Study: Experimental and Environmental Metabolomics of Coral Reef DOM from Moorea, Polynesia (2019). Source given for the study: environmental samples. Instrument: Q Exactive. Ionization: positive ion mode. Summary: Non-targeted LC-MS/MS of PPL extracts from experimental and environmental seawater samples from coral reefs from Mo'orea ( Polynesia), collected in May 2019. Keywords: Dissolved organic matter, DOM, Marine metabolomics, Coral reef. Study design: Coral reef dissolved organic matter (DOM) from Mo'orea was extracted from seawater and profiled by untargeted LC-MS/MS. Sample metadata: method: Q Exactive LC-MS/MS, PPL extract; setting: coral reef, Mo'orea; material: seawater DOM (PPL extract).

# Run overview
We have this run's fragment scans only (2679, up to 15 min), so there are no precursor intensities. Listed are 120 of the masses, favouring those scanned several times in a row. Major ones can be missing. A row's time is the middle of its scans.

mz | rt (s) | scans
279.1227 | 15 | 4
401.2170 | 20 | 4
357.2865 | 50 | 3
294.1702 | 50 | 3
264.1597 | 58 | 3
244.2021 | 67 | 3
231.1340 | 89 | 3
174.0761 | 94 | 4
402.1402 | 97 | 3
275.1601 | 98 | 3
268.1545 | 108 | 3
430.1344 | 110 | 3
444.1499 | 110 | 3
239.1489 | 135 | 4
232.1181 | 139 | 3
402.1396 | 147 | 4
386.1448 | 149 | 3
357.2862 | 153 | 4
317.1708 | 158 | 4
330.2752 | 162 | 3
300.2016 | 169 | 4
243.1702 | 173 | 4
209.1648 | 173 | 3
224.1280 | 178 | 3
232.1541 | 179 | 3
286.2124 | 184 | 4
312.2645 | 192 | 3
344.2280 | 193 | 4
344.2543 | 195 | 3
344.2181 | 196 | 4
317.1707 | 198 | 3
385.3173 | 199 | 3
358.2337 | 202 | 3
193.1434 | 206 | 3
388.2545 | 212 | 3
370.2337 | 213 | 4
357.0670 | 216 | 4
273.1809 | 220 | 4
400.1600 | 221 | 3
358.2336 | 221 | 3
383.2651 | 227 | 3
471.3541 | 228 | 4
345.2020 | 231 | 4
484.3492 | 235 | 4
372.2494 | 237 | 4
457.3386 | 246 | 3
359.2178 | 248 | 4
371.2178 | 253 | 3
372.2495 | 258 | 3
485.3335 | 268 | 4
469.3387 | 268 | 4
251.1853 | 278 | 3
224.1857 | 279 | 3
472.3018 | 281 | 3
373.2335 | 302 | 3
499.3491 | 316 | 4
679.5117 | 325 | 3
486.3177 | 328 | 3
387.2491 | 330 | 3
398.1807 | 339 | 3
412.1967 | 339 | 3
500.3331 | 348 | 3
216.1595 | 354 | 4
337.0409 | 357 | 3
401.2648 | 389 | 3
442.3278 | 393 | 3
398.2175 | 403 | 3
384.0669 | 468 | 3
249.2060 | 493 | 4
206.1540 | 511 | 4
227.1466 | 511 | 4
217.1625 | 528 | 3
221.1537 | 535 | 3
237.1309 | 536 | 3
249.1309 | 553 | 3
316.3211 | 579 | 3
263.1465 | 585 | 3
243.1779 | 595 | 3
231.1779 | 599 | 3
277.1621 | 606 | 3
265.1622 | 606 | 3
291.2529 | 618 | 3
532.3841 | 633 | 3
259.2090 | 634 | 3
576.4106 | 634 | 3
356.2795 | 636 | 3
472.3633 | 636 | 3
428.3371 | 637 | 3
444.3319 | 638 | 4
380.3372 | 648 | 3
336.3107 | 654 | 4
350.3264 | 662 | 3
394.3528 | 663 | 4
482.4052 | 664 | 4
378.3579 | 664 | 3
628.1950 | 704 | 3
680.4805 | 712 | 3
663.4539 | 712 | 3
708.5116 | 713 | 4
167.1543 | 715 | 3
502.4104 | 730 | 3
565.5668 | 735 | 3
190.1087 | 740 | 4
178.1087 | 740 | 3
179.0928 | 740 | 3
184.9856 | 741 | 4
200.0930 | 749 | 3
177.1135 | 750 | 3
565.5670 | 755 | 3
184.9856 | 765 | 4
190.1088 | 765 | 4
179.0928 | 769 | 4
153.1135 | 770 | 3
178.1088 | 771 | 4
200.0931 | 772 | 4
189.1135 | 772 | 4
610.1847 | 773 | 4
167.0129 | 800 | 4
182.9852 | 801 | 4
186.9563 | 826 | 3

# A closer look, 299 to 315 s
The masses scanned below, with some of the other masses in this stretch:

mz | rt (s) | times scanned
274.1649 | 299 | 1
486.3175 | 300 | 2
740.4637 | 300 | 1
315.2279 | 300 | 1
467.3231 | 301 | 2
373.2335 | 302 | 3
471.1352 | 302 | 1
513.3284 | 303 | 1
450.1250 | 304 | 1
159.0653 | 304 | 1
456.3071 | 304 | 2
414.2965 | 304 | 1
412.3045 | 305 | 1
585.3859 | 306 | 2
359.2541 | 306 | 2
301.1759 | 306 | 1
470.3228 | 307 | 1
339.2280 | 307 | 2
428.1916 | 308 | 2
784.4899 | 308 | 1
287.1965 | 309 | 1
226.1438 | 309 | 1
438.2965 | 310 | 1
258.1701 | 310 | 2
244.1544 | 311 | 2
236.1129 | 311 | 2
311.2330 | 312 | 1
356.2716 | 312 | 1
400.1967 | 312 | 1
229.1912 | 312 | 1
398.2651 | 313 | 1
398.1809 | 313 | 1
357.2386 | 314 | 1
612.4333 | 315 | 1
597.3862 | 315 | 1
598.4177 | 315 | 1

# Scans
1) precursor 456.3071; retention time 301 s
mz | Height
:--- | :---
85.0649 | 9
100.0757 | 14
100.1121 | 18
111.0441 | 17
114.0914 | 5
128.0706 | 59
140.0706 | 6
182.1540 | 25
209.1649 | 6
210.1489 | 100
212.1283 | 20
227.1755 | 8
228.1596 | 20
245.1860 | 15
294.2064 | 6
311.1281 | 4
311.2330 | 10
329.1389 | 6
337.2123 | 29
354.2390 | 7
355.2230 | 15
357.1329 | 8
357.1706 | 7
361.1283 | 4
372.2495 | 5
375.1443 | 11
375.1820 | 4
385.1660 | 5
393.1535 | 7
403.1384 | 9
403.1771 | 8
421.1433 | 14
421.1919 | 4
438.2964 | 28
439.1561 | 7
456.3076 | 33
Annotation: Ion C23H42N3O6+, likely [M+H]+ of C23H41N3O6; structure open.
Peaks:
- 85.0649 = C5H9O+
- 100.0757 = C5H10NO+
- 100.1121 = C6H14N+
- 111.0441 = C6H7O2+
- 114.0914 = C6H12NO+
- 128.0706 = C6H10NO2+
- 140.0706 = C7H10NO2+
- 182.1540 = C11H20NO+
- 209.1649 = C12H21N2O+
- 210.1489 = C12H20NO2+
- 212.1283 = C11H18NO3+
- 227.1755 = C12H23N2O2+
- 228.1596 = C12H22NO3+
- 245.1860 = C12H25N2O3+
- 294.2064 = C17H28NO3+
- 311.2330 = C17H31N2O3+
- 337.2123 = C18H29N2O4+
- 354.2390 = C18H32N3O4+
- 355.2230 = C18H31N2O5+
- 372.2495 = C18H34N3O5+
- 438.2964 = C23H40N3O5+
- 456.3076 = precursor

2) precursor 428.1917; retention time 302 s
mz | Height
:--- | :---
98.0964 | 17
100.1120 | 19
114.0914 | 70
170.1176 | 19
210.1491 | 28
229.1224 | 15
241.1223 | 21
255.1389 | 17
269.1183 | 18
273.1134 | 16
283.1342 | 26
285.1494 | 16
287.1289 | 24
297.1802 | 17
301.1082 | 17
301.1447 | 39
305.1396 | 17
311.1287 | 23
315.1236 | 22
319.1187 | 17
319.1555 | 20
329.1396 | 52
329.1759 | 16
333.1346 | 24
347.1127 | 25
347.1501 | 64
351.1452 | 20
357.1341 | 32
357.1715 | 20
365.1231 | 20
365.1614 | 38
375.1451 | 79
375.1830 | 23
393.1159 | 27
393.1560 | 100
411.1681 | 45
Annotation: Composition C20H30NO9+; not identified further.
Peaks:
- 170.1176 = C9H16NO2+
- 210.1491 = C12H20NO2+
- 229.1224 = C15H17O2+
- 255.1389 = C17H19O2+
- 269.1183 = C17H17O3+
- 285.1494 = C18H21O3+
- 287.1289 = C17H19O4+
- 301.1082 = C17H17O5+
- 311.1287 = C19H19O4+
- 315.1236 = C18H19O5+
- 319.1187 = C17H19O6+
- 347.1127 = C18H19O7+
- 347.1501 = C19H23O6+
- 357.1341 = C20H21O6+
- 365.1231 = C18H21O8+
- 375.1451 = C20H23O7+

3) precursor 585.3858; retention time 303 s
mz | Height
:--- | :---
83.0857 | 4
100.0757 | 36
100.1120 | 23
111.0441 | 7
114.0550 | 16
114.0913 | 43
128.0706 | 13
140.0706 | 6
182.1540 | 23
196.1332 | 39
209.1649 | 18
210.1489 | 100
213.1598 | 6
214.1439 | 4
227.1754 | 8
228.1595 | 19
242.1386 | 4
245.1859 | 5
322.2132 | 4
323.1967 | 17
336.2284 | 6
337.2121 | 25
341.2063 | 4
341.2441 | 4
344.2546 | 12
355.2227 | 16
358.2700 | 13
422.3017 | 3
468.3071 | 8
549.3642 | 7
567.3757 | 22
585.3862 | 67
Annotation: Ion C29H53N4O8+, likely [M+H]+ of C29H52N4O8; structure open. Class: Fatty Acyls.
Peaks:
- 83.0857 = C6H11+
- 100.0757 = C5H10NO+
- 100.1120 = C6H14N+
- 111.0441 = C6H7O2+
- 114.0550 = C5H8NO2+
- 114.0913 = C6H12NO+
- 128.0706 = C6H10NO2+
- 140.0706 = C7H10NO2+
- 182.1540 = C11H20NO+
- 196.1332 = C11H18NO2+
- 209.1649 = C12H21N2O+
- 210.1489 = C12H20NO2+
- 213.1598 = C11H21N2O2+
- 214.1439 = C11H20NO3+
- 227.1754 = C12H23N2O2+
- 228.1595 = C12H22NO3+
- 245.1859 = C12H25N2O3+
- 323.1967 = C17H27N2O4+
- 336.2284 = C18H30N3O3+
- 337.2121 = C18H29N2O4+
- 344.2546 = C17H34N3O4+
- 355.2227 = C18H31N2O5+
- 358.2700 = C18H36N3O4+
- 468.3071 = C24H42N3O6+
- 549.3642 = C29H49N4O6+
- 567.3757 = C29H51N4O7+
- 585.3862 = precursor

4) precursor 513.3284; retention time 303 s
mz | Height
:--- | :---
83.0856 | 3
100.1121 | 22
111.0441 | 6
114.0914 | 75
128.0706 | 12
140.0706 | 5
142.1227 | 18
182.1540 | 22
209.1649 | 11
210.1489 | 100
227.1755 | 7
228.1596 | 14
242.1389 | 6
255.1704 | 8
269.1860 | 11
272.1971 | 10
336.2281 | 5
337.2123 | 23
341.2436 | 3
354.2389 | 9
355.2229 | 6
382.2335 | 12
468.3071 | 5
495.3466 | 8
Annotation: Ion C25H45N4O7+, likely [M+H]+ of C25H44N4O7; structure open.
Peaks:
- 100.1121 = C6H14N+
- 111.0441 = C6H7O2+
- 114.0914 = C6H12NO+
- 128.0706 = C6H10NO2+
- 140.0706 = C7H10NO2+
- 142.1227 = C8H16NO+
- 182.1540 = C11H20NO+
- 209.1649 = C12H21N2O+
- 210.1489 = C12H20NO2+
- 227.1755 = C12H23N2O2+
- 228.1596 = C12H22NO3+
- 242.1389 = C12H20NO4+
- 255.1704 = C13H23N2O3+
- 269.1860 = C14H25N2O3+
- 272.1971 = C13H26N3O3+
- 336.2281 = C18H30N3O3+
- 337.2123 = C18H29N2O4+
- 354.2389 = C18H32N3O4+
- 355.2229 = C18H31N2O5+
- 382.2335 = C19H32N3O5+
- 468.3071 = C24H42N3O6+

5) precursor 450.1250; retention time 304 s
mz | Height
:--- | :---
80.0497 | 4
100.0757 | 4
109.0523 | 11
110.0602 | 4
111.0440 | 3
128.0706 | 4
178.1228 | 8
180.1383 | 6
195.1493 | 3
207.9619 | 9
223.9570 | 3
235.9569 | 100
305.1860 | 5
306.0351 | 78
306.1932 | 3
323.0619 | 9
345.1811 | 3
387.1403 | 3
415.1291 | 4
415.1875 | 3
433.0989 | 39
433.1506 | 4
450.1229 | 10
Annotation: Tentative formulas, best first: C21H25ClN3O4S+ 0.66. Under C21H25ClN3O4S+: assigned product ions: 433.0989 C21H22ClN2O4S+, 323.0619 C15H16ClN2O2S+, 306.0351 C15H13ClNO2S+, 180.1383 C11H18NO+, 178.1228 C11H16NO+, 128.0706 C6H10NO2+, 109.0523 C3H10ClN2+. Mass differences fit NH3 to 433.0989.

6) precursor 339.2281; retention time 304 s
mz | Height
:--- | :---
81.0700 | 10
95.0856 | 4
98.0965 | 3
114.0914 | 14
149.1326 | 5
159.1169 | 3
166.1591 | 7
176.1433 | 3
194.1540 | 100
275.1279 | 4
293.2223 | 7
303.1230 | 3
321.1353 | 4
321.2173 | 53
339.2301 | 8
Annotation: Ion C18H31N2O4+, likely [M+H]+ of C18H30N2O4; structure open.
Peaks:
- 81.0700 = C6H9+
- 95.0856 = C7H11+
- 114.0914 = C6H12NO+
- 149.1326 = C11H17+
- 166.1591 = C11H20N+
- 194.1540 = C12H20NO+
- 293.2223 = C17H29N2O2+
- 321.2173 = C18H29N2O3+
- 339.2301 = precursor

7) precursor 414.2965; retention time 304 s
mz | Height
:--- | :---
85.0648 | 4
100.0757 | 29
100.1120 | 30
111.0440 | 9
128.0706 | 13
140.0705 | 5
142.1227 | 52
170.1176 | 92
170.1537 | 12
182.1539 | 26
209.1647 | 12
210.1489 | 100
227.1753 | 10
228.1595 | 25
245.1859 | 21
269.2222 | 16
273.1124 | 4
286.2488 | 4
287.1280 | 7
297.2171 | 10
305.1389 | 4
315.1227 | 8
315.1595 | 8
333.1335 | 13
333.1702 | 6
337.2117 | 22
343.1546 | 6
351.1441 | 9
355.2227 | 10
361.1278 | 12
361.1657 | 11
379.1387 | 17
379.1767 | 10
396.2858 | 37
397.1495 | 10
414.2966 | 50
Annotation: Tentative composition C21H40N3O5+.
Peaks:
- 85.0648 = C5H9O+
- 100.0757 = C5H10NO+
- 100.1120 = C6H14N+
- 111.0440 = C6H7O2+
- 128.0706 = C6H10NO2+
- 140.0705 = C7H10NO2+
- 142.1227 = C8H16NO+
- 170.1176 = C9H16NO2+
- 170.1537 = C10H20NO+
- 182.1539 = C11H20NO+
- 209.1647 = C12H21N2O+
- 210.1489 = C12H20NO2+
- 227.1753 = C12H23N2O2+
- 228.1595 = C12H22NO3+
- 245.1859 = C12H25N2O3+
- 269.2222 = C15H29N2O2+
- 286.2488 = C15H32N3O2+
- 297.2171 = C16H29N2O3+
- 337.2117 = C18H29N2O4+
- 355.2227 = C18H31N2O5+
- 396.2858 = C21H38N3O4+
- 414.2966 = precursor
Candidates for C21H39N3O5 [M+H]+, with the chance of each:
- CCC(C)C(CC(=O)NC(C)CC1OC1O)NC(=O)CC(CC(C)C)NC(C)=O, p=18%
- other, p=82%

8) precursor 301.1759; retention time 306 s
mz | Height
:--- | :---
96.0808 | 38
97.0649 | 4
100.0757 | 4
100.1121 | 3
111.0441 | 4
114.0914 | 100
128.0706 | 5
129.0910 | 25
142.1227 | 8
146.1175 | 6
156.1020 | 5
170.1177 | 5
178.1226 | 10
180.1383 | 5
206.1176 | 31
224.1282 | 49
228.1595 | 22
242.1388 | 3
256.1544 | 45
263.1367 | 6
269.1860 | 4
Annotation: Composition C14H25N2O5+; not identified further. Class: Fatty Acyls.
Peaks:
- 96.0808 = C6H10N+
- 114.0914 = C6H12NO+
- 128.0706 = C6H10NO2+
- 129.0910 = C7H13O2+
- 142.1227 = C8H16NO+
- 146.1175 = C7H16NO2+
- 156.1020 = C8H14NO2+
- 170.1177 = C9H16NO2+
- 178.1226 = C11H16NO+
- 180.1383 = C11H18NO+
- 206.1176 = C12H16NO2+
- 224.1282 = C12H18NO3+
- 228.1595 = C12H22NO3+
- 256.1544 = C13H22NO4+

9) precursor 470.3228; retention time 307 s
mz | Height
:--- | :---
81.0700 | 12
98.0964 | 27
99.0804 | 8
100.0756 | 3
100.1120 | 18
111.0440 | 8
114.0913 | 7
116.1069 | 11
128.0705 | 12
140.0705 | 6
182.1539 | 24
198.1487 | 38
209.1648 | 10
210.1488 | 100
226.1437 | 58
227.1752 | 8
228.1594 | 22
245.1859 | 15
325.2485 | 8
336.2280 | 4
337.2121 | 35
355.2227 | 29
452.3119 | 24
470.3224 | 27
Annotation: Ion C24H44N3O6+, likely [M+H]+ of C24H43N3O6; structure open.
Peaks:
- 81.0700 = C6H9+
- 98.0964 = C6H12N+
- 99.0804 = C6H11O+
- 100.1120 = C6H14N+
- 111.0440 = C6H7O2+
- 114.0913 = C6H12NO+
- 116.1069 = C6H14NO+
- 128.0705 = C6H10NO2+
- 140.0705 = C7H10NO2+
- 182.1539 = C11H20NO+
- 198.1487 = C11H20NO2+
- 209.1648 = C12H21N2O+
- 210.1488 = C12H20NO2+
- 226.1437 = C12H20NO3+
- 227.1752 = C12H23N2O2+
- 228.1594 = C12H22NO3+
- 245.1859 = C12H25N2O3+
- 325.2485 = C18H33N2O3+
- 336.2280 = C18H30N3O3+
- 337.2121 = C18H29N2O4+
- 355.2227 = C18H31N2O5+
- 452.3119 = C24H42N3O5+
- 470.3224 = precursor

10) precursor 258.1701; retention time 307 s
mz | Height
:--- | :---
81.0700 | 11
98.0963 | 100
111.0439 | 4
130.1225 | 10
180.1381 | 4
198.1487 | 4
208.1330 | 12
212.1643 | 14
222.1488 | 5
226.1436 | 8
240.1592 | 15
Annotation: Ion C13H24NO4+, likely [M+H]+ of C13H23NO4; structure open.
Peaks:
- 81.0700 = C6H9+
- 98.0963 = C6H12N+
- 111.0439 = C6H7O2+
- 130.1225 = C7H16NO+
- 198.1487 = C11H20NO2+
- 208.1330 = C12H18NO2+
- 212.1643 = C12H22NO2+
- 222.1488 = C13H20NO2+
- 226.1436 = C12H20NO3+
- 240.1592 = C13H22NO3+
Candidates for C13H23NO4 [M+H]+, with the chance of each:
- 6-[[(1S,2S)-2-methoxycyclohexyl]amino]-6-oxohexanoic acid, COC1CCCCC1NC(=O)CCCCC(=O)O, p=39%
- COC1CC(NC(=O)CCCCC(=O)O)C1(C)C, p=7%
- other, p=54%

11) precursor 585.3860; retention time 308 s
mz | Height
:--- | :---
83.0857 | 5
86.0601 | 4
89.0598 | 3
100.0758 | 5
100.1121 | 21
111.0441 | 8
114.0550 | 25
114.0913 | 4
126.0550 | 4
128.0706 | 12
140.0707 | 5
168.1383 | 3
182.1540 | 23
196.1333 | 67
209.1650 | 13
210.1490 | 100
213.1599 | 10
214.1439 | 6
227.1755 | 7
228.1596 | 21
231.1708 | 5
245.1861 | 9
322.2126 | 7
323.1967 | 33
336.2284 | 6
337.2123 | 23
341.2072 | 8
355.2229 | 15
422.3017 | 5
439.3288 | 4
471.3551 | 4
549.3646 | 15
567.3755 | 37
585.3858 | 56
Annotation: Ion C29H53N4O8+, likely [M+H]+ of C29H52N4O8; structure open. Class: Fatty Acyls.
Peaks:
- 83.0857 = C6H11+
- 100.0758 = C5H10NO+
- 100.1121 = C6H14N+
- 111.0441 = C6H7O2+
- 114.0550 = C5H8NO2+
- 114.0913 = C6H12NO+
- 126.0550 = C6H8NO2+
- 128.0706 = C6H10NO2+
- 140.0707 = C7H10NO2+
- 182.1540 = C11H20NO+
- 196.1333 = C11H18NO2+
- 209.1650 = C12H21N2O+
- 210.1490 = C12H20NO2+
- 213.1599 = C11H21N2O2+
- 214.1439 = C11H20NO3+
- 227.1755 = C12H23N2O2+
- 228.1596 = C12H22NO3+
- 231.1708 = C11H23N2O3+
- 245.1861 = C12H25N2O3+
- 322.2126 = C17H28N3O3+
- 323.1967 = C17H27N2O4+
- 336.2284 = C18H30N3O3+
- 337.2123 = C18H29N2O4+
- 341.2072 = C17H29N2O5+
- 355.2229 = C18H31N2O5+
- 422.3017 = C23H40N3O4+
- 549.3646 = C29H49N4O6+
- 567.3755 = C29H51N4O7+
- 585.3858 = precursor

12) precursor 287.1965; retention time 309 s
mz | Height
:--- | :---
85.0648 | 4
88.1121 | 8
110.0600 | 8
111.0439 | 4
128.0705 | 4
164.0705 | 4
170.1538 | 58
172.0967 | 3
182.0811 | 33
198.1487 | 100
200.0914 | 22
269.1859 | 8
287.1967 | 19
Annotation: Ion C14H27N2O4+, likely [M+H]+ of C14H26N2O4; structure open. Class: Carboxylic acids and derivatives.
Peaks:
- 88.1121 = C5H14N+
- 110.0600 = C6H8NO+
- 111.0439 = C6H7O2+
- 170.1538 = C10H20NO+
- 198.1487 = C11H20NO2+
- 200.0914 = C9H14NO4+
- 269.1859 = C14H25N2O3+
- 287.1967 = precursor

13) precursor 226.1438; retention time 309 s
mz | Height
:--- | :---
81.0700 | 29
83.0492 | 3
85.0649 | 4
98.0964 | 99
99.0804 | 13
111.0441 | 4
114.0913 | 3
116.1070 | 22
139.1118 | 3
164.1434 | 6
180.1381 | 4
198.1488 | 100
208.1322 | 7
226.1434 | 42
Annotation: Composition C12H20NO3+; not identified further.
Peaks:
- 81.0700 = C6H9+
- 98.0964 = C6H12N+
- 99.0804 = C6H11O+
- 111.0441 = C6H7O2+
- 116.1070 = C6H14NO+
- 164.1434 = C11H18N+
- 198.1488 = C11H20NO2+
- 226.1434 = precursor

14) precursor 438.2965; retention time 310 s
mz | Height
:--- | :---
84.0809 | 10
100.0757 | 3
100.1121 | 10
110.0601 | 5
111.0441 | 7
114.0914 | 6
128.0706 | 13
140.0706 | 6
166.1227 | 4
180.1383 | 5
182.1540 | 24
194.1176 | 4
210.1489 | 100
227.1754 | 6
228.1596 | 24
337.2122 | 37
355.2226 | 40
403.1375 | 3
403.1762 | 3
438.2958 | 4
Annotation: Composition C23H40N3O5+; not identified further.
Peaks:
- 84.0809 = C5H10N+
- 100.1121 = C6H14N+
- 110.0601 = C6H8NO+
- 111.0441 = C6H7O2+
- 114.0914 = C6H12NO+
- 128.0706 = C6H10NO2+
- 140.0706 = C7H10NO2+
- 180.1383 = C11H18NO+
- 182.1540 = C11H20NO+
- 194.1176 = C11H16NO2+
- 210.1489 = C12H20NO2+
- 227.1754 = C12H23N2O2+
- 228.1596 = C12H22NO3+
- 337.2122 = C18H29N2O4+
- 355.2226 = C18H31N2O5+
- 438.2958 = precursor

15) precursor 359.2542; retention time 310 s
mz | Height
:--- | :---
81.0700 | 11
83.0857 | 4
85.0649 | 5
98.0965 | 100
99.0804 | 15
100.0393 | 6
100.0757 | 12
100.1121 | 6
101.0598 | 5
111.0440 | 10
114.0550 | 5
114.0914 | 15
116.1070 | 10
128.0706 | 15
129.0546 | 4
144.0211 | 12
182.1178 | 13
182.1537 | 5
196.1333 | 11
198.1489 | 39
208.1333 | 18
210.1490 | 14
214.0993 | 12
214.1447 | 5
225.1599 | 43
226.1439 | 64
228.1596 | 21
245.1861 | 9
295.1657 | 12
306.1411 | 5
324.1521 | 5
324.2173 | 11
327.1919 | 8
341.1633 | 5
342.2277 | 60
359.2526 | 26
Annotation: Ion C18H35N2O5+, likely [M+H]+ of C18H34N2O5; structure open.
Peaks:
- 81.0700 = C6H9+
- 83.0857 = C6H11+
- 85.0649 = C5H9O+
- 98.0965 = C6H12N+
- 99.0804 = C6H11O+
- 100.0393 = C4H6NO2+
- 100.0757 = C5H10NO+
- 100.1121 = C6H14N+
- 101.0598 = C5H9O2+
- 111.0440 = C6H7O2+
- 114.0550 = C5H8NO2+
- 114.0914 = C6H12NO+
- 116.1070 = C6H14NO+
- 128.0706 = C6H10NO2+
- 129.0546 = C6H9O3+
- 182.1178 = C10H16NO2+
- 182.1537 = C11H20NO+
- 196.1333 = C11H18NO2+
- 198.1489 = C11H20NO2+
- 210.1490 = C12H20NO2+
- 214.1447 = C11H20NO3+
- 225.1599 = C12H21N2O2+
- 226.1439 = C12H20NO3+
- 228.1596 = C12H22NO3+
- 245.1861 = C12H25N2O3+
- 324.2173 = C18H30NO4+
- 342.2277 = C18H32NO5+
- 359.2526 = precursor

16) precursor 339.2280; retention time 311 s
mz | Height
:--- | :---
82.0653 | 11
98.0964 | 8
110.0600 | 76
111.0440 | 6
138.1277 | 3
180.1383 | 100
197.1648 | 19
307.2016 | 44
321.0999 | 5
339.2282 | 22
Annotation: Ion C18H31N2O4+, likely [M+H]+ of C18H30N2O4; structure open.
Peaks:
- 82.0653 = C5H8N+
- 98.0964 = C6H12N+
- 110.0600 = C6H8NO+
- 111.0440 = C6H7O2+
- 180.1383 = C11H18NO+
- 197.1648 = C11H21N2O+
- 307.2016 = C17H27N2O3+
- 339.2282 = precursor

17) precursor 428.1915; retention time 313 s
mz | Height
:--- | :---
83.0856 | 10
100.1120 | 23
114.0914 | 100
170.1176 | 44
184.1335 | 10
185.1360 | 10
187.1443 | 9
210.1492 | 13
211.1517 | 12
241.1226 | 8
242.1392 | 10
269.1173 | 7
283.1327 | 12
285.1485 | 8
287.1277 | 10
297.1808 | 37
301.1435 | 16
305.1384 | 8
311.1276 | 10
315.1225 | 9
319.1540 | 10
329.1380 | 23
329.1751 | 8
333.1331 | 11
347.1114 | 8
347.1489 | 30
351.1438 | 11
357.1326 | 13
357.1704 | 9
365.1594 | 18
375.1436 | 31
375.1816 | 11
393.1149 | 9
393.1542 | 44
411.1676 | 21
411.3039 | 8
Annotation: Composition C20H30NO9+; not identified further.
Peaks:
- 83.0856 = C6H11+
- 170.1176 = C9H16NO2+
- 184.1335 = C10H18NO2+
- 210.1492 = C12H20NO2+
- 242.1392 = C12H20NO4+
- 269.1173 = C17H17O3+
- 283.1327 = C18H19O3+
- 285.1485 = C18H21O3+
- 287.1277 = C17H19O4+
- 301.1435 = C18H21O4+
- 305.1384 = C17H21O5+
- 311.1276 = C19H19O4+
- 315.1225 = C18H19O5+
- 319.1540 = C18H23O5+
- 329.1380 = C19H21O5+
- 333.1331 = C18H21O6+
- 347.1489 = C19H23O6+
- 351.1438 = C18H23O7+
- 357.1326 = C20H21O6+
- 365.1594 = C19H25O7+
- 375.1436 = C20H23O7+
- 393.1542 = C20H25O8+

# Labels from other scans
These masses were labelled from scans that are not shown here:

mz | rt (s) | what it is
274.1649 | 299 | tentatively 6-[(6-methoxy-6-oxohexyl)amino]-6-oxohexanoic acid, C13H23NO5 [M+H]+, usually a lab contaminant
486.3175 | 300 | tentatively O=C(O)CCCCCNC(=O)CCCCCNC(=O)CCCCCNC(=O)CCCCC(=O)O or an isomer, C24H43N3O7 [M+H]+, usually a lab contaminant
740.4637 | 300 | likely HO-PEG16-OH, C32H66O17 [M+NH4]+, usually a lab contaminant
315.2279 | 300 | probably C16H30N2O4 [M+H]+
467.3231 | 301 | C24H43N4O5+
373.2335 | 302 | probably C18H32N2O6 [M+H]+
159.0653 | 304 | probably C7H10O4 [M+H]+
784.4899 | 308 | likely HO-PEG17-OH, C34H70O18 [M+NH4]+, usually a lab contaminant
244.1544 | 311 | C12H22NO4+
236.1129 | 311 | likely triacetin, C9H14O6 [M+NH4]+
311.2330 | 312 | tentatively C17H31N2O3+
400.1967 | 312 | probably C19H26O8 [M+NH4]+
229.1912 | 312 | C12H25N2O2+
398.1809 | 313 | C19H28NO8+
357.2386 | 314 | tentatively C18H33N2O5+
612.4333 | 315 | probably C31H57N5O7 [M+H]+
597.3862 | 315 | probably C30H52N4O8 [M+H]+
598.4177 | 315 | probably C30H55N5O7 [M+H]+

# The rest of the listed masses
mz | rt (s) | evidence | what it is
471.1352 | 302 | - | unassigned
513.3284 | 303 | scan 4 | probably C25H44N4O7 [M+H]+
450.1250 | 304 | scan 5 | unassigned
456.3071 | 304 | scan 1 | probably C23H41N3O6 [M+H]+
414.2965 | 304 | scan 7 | tentatively C21H40N3O5+
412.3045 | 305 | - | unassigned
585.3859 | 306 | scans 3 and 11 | probably C29H52N4O8 [M+H]+
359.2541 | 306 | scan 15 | probably C18H34N2O5 [M+H]+
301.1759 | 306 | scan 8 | C14H25N2O5+
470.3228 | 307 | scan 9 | probably C24H43N3O6 [M+H]+
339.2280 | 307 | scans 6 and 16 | probably C18H30N2O4 [M+H]+
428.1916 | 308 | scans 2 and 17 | C20H30NO9+
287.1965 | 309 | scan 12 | probably C14H26N2O4 [M+H]+
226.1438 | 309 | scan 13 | C12H20NO3+
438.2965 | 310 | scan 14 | C23H40N3O5+
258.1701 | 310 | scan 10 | probably C13H23NO4 [M+H]+
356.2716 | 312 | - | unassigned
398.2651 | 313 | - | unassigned